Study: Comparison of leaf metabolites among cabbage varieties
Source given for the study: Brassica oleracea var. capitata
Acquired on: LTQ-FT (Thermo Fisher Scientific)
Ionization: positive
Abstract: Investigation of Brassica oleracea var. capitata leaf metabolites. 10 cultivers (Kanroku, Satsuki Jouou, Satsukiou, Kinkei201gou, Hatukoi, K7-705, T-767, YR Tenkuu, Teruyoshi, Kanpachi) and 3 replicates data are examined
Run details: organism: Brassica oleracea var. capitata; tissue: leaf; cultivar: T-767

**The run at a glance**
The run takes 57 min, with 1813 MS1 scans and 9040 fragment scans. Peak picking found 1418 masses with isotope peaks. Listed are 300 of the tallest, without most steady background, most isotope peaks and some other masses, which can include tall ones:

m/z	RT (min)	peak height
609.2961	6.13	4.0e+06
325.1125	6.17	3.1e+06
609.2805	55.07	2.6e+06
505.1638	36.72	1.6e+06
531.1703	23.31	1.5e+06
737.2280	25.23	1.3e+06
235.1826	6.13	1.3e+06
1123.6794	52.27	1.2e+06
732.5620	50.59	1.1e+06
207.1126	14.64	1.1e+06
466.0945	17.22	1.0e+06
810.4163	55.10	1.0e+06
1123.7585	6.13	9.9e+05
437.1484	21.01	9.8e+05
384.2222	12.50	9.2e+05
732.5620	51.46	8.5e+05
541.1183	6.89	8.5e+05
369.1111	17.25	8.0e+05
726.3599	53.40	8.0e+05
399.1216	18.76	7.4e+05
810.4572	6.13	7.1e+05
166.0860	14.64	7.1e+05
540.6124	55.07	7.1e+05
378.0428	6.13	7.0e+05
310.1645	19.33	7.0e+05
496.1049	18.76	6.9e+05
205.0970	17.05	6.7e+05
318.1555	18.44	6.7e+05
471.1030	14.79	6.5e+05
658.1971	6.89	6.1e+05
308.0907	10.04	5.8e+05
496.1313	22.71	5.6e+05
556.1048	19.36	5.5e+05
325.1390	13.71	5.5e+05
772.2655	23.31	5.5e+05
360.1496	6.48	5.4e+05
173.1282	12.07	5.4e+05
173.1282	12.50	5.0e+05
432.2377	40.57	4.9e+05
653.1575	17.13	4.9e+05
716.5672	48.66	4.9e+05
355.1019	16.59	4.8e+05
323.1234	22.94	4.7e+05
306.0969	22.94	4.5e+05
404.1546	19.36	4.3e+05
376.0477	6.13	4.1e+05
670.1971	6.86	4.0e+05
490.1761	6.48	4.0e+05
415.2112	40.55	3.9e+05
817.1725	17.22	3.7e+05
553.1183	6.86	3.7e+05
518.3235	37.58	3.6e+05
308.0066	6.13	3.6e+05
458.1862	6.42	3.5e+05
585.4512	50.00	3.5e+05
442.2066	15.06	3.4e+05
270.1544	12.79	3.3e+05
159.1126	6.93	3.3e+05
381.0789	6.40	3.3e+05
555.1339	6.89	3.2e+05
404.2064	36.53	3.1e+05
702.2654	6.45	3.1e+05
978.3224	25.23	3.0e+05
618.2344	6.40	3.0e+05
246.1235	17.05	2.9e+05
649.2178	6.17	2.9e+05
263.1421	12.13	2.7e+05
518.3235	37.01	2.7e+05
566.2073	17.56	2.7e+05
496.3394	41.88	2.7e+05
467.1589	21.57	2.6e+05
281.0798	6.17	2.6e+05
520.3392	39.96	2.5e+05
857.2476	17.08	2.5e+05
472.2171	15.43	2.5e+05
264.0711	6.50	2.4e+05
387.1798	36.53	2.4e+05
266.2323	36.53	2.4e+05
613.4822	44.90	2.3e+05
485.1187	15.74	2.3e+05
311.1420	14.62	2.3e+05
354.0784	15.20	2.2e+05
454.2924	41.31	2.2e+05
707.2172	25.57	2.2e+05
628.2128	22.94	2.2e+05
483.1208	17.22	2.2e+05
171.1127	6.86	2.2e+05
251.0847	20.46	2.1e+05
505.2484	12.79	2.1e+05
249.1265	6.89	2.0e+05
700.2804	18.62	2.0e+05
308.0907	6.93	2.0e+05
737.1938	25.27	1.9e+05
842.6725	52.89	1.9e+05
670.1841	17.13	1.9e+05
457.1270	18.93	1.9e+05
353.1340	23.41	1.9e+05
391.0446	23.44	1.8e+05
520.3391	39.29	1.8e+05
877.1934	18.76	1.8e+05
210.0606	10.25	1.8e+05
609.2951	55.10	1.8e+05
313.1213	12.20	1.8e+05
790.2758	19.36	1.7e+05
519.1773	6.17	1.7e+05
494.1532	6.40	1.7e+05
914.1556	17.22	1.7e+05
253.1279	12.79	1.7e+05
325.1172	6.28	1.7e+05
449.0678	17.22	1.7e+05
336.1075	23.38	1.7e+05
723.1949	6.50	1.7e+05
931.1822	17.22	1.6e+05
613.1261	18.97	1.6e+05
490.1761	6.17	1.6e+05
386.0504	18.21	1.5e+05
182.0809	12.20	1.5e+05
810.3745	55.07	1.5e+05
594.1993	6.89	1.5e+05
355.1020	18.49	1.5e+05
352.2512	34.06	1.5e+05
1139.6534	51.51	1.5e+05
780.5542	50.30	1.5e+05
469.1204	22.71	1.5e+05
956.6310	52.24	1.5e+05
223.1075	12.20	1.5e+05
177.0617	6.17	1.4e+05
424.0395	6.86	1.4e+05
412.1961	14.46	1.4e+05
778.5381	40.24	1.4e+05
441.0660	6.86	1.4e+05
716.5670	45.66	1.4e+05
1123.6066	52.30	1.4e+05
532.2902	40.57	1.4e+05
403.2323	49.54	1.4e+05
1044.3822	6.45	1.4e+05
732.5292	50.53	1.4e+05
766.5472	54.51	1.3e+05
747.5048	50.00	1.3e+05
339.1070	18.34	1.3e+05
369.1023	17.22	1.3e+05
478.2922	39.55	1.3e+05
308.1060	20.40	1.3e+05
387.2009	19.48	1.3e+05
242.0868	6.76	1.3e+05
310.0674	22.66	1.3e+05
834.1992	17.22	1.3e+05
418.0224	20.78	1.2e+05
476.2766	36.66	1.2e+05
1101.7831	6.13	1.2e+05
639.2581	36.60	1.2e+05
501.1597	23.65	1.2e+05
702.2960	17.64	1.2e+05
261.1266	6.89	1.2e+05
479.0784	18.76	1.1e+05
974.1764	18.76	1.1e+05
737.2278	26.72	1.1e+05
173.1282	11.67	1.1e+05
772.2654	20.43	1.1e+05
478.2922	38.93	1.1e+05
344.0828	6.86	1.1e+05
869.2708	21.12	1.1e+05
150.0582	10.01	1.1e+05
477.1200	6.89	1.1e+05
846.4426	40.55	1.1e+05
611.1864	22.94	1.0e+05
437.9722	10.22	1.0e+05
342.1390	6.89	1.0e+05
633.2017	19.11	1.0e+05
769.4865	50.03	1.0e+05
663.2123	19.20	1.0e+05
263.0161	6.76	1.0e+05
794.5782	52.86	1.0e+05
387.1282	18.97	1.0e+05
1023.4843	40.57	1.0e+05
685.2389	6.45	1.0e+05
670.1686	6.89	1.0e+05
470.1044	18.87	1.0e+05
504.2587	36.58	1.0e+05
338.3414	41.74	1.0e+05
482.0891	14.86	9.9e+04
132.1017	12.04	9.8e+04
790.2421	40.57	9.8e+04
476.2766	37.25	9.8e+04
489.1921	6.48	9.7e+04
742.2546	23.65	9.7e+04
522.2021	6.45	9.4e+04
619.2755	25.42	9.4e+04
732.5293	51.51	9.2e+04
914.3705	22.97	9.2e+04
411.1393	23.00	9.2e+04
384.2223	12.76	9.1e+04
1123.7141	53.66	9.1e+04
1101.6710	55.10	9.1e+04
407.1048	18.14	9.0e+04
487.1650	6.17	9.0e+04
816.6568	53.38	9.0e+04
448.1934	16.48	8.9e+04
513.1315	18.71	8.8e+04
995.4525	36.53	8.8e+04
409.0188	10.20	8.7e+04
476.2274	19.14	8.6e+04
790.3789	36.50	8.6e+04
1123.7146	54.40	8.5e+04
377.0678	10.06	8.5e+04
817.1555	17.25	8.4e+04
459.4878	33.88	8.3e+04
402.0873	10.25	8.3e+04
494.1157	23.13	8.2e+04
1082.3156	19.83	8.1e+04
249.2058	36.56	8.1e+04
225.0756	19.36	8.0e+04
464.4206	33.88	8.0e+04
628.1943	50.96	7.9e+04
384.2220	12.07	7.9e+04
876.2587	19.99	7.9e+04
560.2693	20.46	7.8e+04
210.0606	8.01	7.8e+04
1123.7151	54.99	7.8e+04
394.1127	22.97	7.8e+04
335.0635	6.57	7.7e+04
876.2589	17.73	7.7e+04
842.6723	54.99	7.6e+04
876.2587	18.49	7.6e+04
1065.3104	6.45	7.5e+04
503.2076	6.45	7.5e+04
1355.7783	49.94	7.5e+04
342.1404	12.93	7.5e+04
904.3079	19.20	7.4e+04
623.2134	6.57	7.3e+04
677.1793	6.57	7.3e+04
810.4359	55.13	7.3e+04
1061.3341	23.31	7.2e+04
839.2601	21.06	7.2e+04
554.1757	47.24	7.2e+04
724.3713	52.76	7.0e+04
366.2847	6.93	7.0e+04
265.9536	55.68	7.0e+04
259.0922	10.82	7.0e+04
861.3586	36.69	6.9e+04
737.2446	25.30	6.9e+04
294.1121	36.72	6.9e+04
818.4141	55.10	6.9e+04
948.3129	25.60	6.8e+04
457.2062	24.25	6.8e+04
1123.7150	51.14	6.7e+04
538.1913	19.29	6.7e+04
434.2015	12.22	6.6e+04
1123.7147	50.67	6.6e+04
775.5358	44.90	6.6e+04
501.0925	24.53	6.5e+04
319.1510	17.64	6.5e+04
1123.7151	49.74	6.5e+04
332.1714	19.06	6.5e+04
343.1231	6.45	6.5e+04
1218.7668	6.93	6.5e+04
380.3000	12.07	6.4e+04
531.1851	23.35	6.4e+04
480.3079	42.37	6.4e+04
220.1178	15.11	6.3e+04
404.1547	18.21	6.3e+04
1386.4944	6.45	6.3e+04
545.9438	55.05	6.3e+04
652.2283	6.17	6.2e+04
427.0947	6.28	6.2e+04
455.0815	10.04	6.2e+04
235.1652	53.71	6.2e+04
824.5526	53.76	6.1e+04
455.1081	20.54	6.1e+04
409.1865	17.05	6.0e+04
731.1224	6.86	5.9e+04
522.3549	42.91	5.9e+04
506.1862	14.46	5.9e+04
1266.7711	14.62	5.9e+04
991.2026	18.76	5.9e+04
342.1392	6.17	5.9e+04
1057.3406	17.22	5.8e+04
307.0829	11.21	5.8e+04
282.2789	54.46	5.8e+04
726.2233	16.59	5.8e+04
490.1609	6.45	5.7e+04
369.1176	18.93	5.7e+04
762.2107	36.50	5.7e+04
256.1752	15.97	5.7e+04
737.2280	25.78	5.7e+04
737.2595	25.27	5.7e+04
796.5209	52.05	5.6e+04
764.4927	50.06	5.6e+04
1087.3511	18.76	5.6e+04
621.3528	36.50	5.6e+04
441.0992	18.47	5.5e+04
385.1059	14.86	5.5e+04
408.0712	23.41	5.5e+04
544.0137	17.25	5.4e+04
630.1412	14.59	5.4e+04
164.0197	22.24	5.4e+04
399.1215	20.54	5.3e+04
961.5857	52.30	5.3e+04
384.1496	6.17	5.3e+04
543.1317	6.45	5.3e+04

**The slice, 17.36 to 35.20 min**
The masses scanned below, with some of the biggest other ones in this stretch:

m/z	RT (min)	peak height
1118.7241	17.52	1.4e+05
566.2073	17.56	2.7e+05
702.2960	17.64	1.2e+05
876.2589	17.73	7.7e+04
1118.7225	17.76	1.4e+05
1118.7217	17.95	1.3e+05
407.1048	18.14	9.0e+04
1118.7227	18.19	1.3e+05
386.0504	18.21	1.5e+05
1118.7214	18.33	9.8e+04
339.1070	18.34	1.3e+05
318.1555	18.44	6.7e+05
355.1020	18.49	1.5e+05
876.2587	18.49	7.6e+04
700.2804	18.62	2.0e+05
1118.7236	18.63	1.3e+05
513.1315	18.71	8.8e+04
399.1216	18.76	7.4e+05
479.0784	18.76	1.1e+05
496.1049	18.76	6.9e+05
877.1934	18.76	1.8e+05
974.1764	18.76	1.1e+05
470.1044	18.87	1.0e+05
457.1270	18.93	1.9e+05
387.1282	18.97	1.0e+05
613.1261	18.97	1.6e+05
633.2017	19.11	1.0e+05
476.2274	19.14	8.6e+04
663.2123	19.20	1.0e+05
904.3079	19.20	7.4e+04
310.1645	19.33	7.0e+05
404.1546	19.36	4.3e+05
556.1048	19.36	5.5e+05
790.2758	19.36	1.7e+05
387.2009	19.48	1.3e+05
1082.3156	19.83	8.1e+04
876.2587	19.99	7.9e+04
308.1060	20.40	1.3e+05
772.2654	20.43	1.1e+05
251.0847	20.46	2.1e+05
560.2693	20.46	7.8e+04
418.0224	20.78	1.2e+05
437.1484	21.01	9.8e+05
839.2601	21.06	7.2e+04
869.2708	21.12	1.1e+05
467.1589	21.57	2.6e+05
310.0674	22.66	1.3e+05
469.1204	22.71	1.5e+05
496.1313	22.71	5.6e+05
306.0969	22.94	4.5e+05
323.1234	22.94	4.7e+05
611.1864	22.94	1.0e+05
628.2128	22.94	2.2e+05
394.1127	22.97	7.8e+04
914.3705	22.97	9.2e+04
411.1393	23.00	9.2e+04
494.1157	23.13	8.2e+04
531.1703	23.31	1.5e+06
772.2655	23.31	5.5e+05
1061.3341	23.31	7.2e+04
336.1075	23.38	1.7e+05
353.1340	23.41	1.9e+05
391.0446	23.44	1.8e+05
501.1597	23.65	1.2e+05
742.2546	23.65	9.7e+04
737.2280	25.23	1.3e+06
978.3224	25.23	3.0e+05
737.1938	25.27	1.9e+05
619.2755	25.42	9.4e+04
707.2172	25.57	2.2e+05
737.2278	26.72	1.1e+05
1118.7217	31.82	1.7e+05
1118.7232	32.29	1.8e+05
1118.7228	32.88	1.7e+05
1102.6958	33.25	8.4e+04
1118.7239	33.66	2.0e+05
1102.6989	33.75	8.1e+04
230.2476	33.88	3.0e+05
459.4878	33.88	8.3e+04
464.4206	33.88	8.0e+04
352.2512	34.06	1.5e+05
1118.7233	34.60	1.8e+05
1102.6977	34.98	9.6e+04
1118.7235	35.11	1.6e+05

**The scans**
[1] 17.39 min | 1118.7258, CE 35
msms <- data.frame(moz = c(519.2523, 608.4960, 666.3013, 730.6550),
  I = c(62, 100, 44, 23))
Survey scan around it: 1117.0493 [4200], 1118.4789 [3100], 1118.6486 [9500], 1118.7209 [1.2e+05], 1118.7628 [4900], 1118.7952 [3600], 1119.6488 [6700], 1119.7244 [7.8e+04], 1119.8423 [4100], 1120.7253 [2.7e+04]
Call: Best ion formula, uncertain: C60H96N9O11+. Another ion of the same compound would help confirm this.

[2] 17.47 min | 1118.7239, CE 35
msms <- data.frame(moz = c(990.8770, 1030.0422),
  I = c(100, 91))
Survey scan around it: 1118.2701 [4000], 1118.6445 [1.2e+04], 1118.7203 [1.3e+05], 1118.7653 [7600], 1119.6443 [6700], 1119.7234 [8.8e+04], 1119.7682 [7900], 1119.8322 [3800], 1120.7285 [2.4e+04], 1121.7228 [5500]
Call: Best ion formula, uncertain: C60H96N9O11+. Another ion of the same compound would help confirm this. Much of the strong signal is not assigned to this ion.

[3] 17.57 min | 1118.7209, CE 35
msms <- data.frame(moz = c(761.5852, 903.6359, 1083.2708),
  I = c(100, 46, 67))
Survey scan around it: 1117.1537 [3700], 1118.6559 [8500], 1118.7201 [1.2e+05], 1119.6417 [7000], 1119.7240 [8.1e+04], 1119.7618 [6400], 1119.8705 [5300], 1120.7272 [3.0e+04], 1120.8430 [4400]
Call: Best ion formula, uncertain: C60H96N9O11+. Another ion of the same compound would help confirm this.

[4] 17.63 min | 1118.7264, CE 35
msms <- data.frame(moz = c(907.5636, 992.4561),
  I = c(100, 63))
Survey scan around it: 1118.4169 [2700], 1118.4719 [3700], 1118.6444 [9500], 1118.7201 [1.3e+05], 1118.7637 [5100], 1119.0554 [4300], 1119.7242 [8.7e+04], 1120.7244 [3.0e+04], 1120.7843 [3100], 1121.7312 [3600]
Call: Best ion formula, uncertain: C60H96N9O11+. Another ion of the same compound would help confirm this.

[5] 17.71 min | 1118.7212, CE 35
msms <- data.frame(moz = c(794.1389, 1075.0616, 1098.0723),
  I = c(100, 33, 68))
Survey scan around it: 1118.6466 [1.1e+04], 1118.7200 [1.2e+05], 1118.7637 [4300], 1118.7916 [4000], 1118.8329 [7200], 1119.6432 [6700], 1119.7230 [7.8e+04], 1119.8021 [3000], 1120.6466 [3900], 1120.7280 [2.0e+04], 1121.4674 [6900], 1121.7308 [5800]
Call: Best ion formula, uncertain: C60H96N9O11+. Another ion of the same compound would help confirm this. Much of the strong signal is not assigned to this ion.

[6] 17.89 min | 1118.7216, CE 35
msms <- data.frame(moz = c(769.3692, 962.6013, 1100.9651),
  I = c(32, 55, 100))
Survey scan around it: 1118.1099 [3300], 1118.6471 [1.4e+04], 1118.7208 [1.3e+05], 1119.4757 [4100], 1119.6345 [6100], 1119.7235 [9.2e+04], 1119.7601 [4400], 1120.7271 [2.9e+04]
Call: Best ion formula, uncertain: C60H96N9O11+. Another ion of the same compound would help confirm this. Much of the strong signal is not assigned to this ion.

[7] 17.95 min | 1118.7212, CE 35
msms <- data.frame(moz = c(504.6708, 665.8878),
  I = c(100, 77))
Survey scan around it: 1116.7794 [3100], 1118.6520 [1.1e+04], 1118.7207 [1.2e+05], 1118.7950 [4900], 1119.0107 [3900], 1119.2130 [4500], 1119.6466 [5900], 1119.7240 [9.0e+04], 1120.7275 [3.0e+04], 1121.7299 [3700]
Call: Best ion formula, uncertain: C60H96N9O11+. Another ion of the same compound would help confirm this. Much of the strong signal is not assigned to this ion.

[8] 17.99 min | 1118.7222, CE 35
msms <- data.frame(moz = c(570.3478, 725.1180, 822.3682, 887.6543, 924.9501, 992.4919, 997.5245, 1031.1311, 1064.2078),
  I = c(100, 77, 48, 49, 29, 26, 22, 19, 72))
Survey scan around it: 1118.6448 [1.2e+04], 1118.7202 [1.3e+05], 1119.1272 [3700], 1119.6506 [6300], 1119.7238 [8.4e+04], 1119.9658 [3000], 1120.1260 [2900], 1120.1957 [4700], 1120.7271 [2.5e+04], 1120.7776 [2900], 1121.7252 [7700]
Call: Best ion formula, uncertain: C60H96N9O11+. Another ion of the same compound would help confirm this. Much of the strong signal is not assigned to this ion.

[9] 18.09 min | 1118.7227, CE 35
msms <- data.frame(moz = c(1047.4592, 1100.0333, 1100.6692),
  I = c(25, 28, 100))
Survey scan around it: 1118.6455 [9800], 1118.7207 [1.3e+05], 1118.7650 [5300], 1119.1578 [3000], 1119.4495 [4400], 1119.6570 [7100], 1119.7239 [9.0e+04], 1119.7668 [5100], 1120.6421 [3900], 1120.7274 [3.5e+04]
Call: Best ion formula, uncertain: C60H96N9O11+. Another ion of the same compound would help confirm this. Much of the strong signal is not assigned to this ion.

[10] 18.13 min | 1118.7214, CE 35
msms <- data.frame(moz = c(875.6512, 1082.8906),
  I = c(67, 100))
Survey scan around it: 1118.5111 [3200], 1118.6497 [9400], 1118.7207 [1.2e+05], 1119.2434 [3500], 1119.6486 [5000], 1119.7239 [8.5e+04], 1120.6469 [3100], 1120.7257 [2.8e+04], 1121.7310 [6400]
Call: Best ion formula, uncertain: C60H96N9O11+. Another ion of the same compound would help confirm this. Much of the strong signal is not assigned to this ion.

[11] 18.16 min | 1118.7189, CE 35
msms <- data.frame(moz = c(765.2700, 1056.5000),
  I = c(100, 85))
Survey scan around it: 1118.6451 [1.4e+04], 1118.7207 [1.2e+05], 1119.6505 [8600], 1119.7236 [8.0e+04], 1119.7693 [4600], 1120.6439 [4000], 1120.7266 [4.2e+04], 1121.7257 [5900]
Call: Best ion formula, uncertain: C60H96N9O11+. Another ion of the same compound would help confirm this. Much of the strong signal is not assigned to this ion.

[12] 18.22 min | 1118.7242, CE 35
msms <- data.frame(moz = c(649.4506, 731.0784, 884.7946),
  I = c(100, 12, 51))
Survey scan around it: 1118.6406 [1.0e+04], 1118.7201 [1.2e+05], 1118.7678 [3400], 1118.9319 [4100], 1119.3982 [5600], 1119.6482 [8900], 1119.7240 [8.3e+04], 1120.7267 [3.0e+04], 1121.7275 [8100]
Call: Best ion formula, uncertain: C60H96N9O11+. Another ion of the same compound would help confirm this.

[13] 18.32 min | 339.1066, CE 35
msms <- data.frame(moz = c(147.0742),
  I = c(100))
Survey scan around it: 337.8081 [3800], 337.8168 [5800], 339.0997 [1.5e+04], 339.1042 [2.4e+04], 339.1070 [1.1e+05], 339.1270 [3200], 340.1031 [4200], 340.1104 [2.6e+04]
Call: Likely siloxane background ion. This scan alone may not settle the call.

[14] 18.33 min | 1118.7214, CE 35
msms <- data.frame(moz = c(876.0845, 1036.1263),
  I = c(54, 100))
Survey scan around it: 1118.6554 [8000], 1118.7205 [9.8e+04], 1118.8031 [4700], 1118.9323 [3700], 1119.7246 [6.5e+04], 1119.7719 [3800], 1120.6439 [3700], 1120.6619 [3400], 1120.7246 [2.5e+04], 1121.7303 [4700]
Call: Best ion formula, uncertain: C60H96N9O11+. Another ion of the same compound would help confirm this. Much of the strong signal is not assigned to this ion.

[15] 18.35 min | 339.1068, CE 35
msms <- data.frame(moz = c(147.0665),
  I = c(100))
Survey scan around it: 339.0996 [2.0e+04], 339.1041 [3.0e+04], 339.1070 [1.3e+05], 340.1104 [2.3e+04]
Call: Likely siloxane background ion. This scan alone may not settle the call.

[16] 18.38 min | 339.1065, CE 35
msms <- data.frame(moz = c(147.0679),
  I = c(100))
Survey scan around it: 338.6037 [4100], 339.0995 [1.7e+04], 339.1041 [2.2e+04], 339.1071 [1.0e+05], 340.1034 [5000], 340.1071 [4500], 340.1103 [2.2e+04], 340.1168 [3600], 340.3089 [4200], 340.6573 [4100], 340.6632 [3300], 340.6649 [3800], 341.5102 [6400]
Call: Likely siloxane background ion. This scan alone may not settle the call.

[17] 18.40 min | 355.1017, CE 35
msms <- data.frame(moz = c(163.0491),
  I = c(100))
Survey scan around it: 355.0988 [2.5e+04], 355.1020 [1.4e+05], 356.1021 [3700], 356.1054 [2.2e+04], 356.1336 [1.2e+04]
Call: The ion is C16H19O9+. This scan alone may not settle the call. Much of the strong signal is not assigned to this ion.

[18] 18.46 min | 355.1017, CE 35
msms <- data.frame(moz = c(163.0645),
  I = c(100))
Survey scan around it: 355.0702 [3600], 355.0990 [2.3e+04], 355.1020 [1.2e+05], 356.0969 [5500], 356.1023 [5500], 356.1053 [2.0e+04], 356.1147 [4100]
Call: The ion is C16H19O9+. This scan alone may not settle the call. Much of the strong signal is not assigned to this ion.

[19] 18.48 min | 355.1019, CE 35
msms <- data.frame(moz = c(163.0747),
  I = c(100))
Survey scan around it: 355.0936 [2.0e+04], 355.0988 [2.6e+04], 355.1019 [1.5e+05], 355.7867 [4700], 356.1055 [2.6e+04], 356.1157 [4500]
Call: Likely Chlorogenic Acid, O=C(C=Cc1ccc(O)c(O)c1)OC1CC(O)(C(=O)O)CC(O)C1O or a close isomer (C16H18O9, [M+H]+). This scan alone may not settle the call.
Candidates for C16H18O9 [M+H]+, with the chance of each:
- Chlorogenic Acid, O=C(C=Cc1ccc(O)c(O)c1)OC1CC(O)(C(=O)O)CC(O)C1O: 43%
- Cryptochlorogenic acid, O=C(C=Cc1ccc(O)c(O)c1)OC1C(O)CC(O)(C(=O)O)CC1O: 10%
- 1-Caffeoylquinic acid, O=C(C=Cc1ccc(O)c(O)c1)OC1(C(=O)O)CC(O)C(O)C(O)C1: 8%
- O=C(C=Cc1ccc(O)c(O)c1)OC1CC(O)C(C(=O)O)C(O)C1O: 3%
- O=C(C=Cc1ccc(O)c(O)c1)OC(=O)C1(O)CC(O)C(O)C(O)C1: 3%
- not listed: 33%

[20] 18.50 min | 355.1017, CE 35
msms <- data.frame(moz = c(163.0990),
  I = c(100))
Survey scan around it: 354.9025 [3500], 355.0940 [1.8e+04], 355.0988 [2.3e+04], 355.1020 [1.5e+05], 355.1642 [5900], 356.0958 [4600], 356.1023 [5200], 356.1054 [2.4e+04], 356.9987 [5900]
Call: The ion is C16H19O9+. This scan alone may not settle the call. Much of the strong signal is not assigned to this ion.

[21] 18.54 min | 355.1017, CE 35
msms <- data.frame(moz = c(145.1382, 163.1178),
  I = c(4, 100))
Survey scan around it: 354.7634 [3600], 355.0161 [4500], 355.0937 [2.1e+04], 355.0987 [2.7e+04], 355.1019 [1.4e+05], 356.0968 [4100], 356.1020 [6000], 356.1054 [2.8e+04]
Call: The ion is C16H19O9+. This scan alone may not settle the call. Much of the strong signal is not assigned to this ion.

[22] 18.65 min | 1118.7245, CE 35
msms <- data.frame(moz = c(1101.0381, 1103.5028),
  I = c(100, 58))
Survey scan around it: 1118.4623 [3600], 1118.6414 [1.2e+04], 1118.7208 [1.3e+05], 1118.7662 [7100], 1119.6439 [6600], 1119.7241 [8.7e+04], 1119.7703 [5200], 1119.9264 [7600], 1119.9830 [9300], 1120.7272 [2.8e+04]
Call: The ion is C60H96N9O11+. Another ion of the same compound would help confirm this. Much of the strong signal is not assigned to this ion.

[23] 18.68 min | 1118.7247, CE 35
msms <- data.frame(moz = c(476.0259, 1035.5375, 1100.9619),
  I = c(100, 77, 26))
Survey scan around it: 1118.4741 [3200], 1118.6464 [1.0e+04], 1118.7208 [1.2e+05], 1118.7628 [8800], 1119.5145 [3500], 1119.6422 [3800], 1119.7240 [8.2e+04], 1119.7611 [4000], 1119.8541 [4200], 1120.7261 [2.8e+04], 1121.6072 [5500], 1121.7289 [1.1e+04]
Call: Best ion formula, uncertain: C60H96N9O11+. Another ion of the same compound would help confirm this. Much of the strong signal is not assigned to this ion.

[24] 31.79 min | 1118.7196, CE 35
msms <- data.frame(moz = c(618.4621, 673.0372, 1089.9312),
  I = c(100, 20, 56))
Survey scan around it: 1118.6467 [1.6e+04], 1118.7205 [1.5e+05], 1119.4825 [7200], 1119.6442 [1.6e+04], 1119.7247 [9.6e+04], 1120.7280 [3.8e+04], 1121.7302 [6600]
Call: Best ion formula, uncertain: C60H96N9O11+. Another ion of the same compound would help confirm this.

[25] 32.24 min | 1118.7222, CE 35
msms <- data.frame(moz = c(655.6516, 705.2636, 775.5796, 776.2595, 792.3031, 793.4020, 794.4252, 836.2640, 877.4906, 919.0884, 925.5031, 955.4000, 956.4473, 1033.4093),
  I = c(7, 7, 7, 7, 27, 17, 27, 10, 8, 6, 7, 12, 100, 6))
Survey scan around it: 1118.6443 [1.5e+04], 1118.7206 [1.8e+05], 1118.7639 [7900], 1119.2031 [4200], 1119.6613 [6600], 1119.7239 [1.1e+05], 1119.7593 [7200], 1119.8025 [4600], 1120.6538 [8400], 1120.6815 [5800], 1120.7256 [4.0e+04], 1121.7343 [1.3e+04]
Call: Best ion formula, uncertain: C60H96N9O11+. Another ion of the same compound would help confirm this. Much of the strong signal is not assigned to this ion.

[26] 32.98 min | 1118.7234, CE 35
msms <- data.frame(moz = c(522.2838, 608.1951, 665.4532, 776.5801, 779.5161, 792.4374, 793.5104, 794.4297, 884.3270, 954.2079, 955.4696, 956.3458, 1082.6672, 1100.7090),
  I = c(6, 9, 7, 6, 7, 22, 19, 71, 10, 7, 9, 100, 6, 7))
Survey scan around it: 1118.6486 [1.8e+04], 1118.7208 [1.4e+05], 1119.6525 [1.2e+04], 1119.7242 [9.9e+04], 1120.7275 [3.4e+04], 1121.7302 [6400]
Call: Best ion formula, uncertain: C60H96N9O11+. Another ion of the same compound would help confirm this.

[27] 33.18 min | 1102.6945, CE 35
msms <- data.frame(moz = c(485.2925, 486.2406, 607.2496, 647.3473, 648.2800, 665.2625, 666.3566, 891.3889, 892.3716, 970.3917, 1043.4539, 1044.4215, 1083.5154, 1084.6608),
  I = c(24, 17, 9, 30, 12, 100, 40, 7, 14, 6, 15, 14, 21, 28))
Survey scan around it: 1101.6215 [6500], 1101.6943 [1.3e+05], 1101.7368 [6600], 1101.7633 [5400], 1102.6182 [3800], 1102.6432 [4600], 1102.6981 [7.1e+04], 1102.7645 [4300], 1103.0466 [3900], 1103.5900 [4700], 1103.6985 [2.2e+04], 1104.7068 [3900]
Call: [M+H]+ of C60H92N8O11; a weak lead is Aureobasidin A, CCC(C)C1NC(=O)C2CCCN2C(=O)C(Cc2ccccc2)N(C)C(=O)C(Cc2ccccc2)NC(=O)C(C(C)C)N(C)C(=O)C(C(C)CC)OC(=O)C(C(C)(C)O)N(C)C(=O)C(CC(C)C)NC(=O)C(C(C)C)N(C)C1=O or something close to it. The selected precursor is its M+1 isotope peak.

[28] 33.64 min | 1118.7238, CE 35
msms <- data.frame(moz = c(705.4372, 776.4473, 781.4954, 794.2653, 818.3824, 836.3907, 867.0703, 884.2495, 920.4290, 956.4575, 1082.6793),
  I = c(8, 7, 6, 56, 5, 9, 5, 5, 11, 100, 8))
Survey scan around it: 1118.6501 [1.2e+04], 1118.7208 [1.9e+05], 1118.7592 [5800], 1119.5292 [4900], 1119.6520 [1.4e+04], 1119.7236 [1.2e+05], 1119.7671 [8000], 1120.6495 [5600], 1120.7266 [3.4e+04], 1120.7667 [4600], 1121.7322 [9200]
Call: Best ion formula, uncertain: C60H96N9O11+. Another ion of the same compound would help confirm this. Much of the strong signal is not assigned to this ion.

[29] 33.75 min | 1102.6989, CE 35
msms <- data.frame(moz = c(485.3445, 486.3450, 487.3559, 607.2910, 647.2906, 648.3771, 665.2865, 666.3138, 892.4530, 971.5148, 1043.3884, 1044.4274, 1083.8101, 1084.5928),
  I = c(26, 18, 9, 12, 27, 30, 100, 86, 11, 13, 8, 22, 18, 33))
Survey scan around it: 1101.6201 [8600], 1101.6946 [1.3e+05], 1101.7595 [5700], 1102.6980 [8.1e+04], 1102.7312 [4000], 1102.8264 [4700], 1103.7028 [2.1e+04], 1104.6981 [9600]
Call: [M+H]+ of C60H92N8O11; a weak lead is Aureobasidin A, CCC(C)C1NC(=O)C2CCCN2C(=O)C(Cc2ccccc2)N(C)C(=O)C(Cc2ccccc2)NC(=O)C(C(C)C)N(C)C(=O)C(C(C)CC)OC(=O)C(C(C)(C)O)N(C)C(=O)C(CC(C)C)NC(=O)C(C(C)C)N(C)C1=O or something close to it. The selected precursor is its M+1 isotope peak.

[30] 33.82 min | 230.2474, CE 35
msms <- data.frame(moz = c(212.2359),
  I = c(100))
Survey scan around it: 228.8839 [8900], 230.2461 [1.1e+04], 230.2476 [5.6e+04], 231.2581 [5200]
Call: Best ion formula, uncertain: C14H32NO+. This scan alone may not settle the call.
Candidates for C14H31NO [M+H]+, with the chance of each:
- 14-aminotetradecan-1-ol, NCCCCCCCCCCCCCCO: 27%
- 12-(dimethylamino)dodecan-6-ol, CCCCCC(O)CCCCCCN(C)C: 7%
- not listed: 66%

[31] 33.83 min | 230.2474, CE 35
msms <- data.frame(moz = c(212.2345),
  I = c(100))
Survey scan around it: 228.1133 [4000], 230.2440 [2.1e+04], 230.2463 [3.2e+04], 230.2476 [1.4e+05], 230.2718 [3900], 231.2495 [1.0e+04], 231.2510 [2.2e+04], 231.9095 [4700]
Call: Best ion formula, uncertain: C14H32NO+.

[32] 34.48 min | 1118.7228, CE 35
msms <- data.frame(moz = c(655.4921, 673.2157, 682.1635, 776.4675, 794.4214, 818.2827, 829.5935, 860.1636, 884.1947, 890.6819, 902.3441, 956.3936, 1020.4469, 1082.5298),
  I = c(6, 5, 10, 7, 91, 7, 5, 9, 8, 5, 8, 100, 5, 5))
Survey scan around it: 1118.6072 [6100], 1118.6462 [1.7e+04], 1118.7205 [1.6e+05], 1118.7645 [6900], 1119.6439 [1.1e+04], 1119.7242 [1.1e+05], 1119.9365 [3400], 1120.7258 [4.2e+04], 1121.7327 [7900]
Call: Best ion formula, uncertain: C60H96N9O11+. Another ion of the same compound would help confirm this. Much of the strong signal is not assigned to this ion.

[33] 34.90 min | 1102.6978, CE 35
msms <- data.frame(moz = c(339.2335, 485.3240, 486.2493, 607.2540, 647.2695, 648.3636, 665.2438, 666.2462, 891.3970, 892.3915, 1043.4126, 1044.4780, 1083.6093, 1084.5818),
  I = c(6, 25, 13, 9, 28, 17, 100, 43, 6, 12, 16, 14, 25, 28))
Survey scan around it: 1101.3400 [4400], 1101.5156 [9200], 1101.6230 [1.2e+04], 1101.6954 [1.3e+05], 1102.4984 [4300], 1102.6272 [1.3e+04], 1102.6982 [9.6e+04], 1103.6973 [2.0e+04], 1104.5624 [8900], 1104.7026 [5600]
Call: [M+H]+ of C60H92N8O11; a weak lead is Aureobasidin A, CCC(C)C1NC(=O)C2CCCN2C(=O)C(Cc2ccccc2)N(C)C(=O)C(Cc2ccccc2)NC(=O)C(C(C)C)N(C)C(=O)C(C(C)CC)OC(=O)C(C(C)(C)O)N(C)C(=O)C(CC(C)C)NC(=O)C(C(C)C)N(C)C1=O or something close to it. The selected precursor is its M+1 isotope peak.

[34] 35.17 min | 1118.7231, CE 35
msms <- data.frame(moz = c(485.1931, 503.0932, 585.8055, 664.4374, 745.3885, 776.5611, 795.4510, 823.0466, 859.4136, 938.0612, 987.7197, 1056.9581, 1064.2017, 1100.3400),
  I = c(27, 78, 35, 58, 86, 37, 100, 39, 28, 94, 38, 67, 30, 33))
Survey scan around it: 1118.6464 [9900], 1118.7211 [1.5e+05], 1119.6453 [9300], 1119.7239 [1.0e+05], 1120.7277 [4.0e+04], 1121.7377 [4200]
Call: [M+NH4]+ of C60H92N8O11; a weak lead is Aureobasidin A, CCC(C)C1NC(=O)C2CCCN2C(=O)C(Cc2ccccc2)N(C)C(=O)C(Cc2ccccc2)NC(=O)C(C(C)C)N(C)C(=O)C(C(C)CC)OC(=O)C(C(C)(C)O)N(C)C(=O)C(CC(C)C)NC(=O)C(C(C)C)N(C)C1=O or something close to it. Another ion of the same compound would help confirm this.

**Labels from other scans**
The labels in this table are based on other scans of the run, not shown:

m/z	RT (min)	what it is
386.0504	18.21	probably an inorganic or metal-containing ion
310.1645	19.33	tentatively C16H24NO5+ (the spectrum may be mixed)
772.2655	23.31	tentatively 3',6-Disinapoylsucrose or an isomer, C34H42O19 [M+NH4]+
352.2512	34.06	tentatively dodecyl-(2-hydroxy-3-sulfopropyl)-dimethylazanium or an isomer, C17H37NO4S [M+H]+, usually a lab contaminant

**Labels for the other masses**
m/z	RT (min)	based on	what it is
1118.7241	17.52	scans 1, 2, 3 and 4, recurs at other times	tentatively C60H96N9O11+ (perhaps background, or a peak's tail)
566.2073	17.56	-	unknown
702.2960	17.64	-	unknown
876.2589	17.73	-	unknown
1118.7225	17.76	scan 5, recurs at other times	tentatively C60H96N9O11+ (the spectrum may be mixed) (perhaps background, or a peak's tail)
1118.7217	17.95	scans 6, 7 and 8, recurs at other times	tentatively C60H96N9O11+ (the spectrum may be mixed) (perhaps background, or a peak's tail)
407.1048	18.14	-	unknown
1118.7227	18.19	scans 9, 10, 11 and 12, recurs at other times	tentatively C60H96N9O11+ (the spectrum may be mixed) (perhaps background, or a peak's tail)
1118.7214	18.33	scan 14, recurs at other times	tentatively C60H96N9O11+ (the spectrum may be mixed) (perhaps background, or a peak's tail)
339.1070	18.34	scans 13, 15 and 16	probably a siloxane background ion
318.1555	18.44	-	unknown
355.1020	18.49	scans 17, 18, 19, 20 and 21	likely Chlorogenic Acid or an isomer, C16H18O9 [M+H]+
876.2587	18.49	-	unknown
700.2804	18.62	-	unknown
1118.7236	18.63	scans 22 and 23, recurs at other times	probably C60H96N9O11+ (the spectrum may be mixed) (perhaps background, or a peak's tail)
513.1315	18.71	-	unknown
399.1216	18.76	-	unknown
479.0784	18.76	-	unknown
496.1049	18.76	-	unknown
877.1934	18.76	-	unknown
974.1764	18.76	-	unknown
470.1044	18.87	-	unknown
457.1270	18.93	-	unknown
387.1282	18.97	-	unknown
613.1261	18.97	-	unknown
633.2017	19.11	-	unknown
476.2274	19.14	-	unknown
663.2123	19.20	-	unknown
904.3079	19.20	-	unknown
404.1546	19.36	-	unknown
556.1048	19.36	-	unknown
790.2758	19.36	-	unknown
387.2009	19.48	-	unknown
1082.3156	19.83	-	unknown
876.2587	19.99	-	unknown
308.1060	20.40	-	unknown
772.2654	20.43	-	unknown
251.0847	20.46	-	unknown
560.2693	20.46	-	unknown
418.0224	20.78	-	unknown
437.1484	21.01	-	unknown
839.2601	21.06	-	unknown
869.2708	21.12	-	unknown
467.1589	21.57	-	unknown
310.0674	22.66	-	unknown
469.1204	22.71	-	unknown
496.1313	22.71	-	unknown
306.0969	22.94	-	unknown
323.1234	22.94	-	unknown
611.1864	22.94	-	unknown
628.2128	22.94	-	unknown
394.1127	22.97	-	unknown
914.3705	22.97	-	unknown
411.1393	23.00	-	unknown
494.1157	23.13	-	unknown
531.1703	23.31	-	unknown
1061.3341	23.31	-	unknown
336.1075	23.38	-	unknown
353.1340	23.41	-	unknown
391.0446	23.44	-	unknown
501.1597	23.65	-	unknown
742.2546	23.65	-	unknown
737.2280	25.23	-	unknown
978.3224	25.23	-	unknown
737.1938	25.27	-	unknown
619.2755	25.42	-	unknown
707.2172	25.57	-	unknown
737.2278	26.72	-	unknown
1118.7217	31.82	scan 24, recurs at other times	tentatively C60H96N9O11+ (perhaps background, or a peak's tail)
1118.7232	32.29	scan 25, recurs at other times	tentatively C60H96N9O11+ (the spectrum may be mixed) (perhaps background, or a peak's tail)
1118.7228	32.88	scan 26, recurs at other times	tentatively C60H96N9O11+ (perhaps background, or a peak's tail)
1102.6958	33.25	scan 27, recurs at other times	perhaps an isotope peak of C60H93N8O11+ (perhaps background, or a peak's tail)
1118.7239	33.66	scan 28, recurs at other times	tentatively C60H96N9O11+ (the spectrum may be mixed) (perhaps background, or a peak's tail)
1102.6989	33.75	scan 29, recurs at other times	perhaps an isotope peak of C60H93N8O11+ (perhaps background, or a peak's tail)
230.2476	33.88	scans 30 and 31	tentatively C14H32NO+
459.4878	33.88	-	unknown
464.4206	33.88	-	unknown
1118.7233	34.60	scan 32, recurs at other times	tentatively C60H96N9O11+ (the spectrum may be mixed) (perhaps background, or a peak's tail)
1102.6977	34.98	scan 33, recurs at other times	perhaps an isotope peak of C60H93N8O11+ (perhaps background, or a peak's tail)
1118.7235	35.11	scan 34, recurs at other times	tentatively Aureobasidin A or an isomer, C60H92N8O11 [M+NH4]+ (perhaps background, or a peak's tail)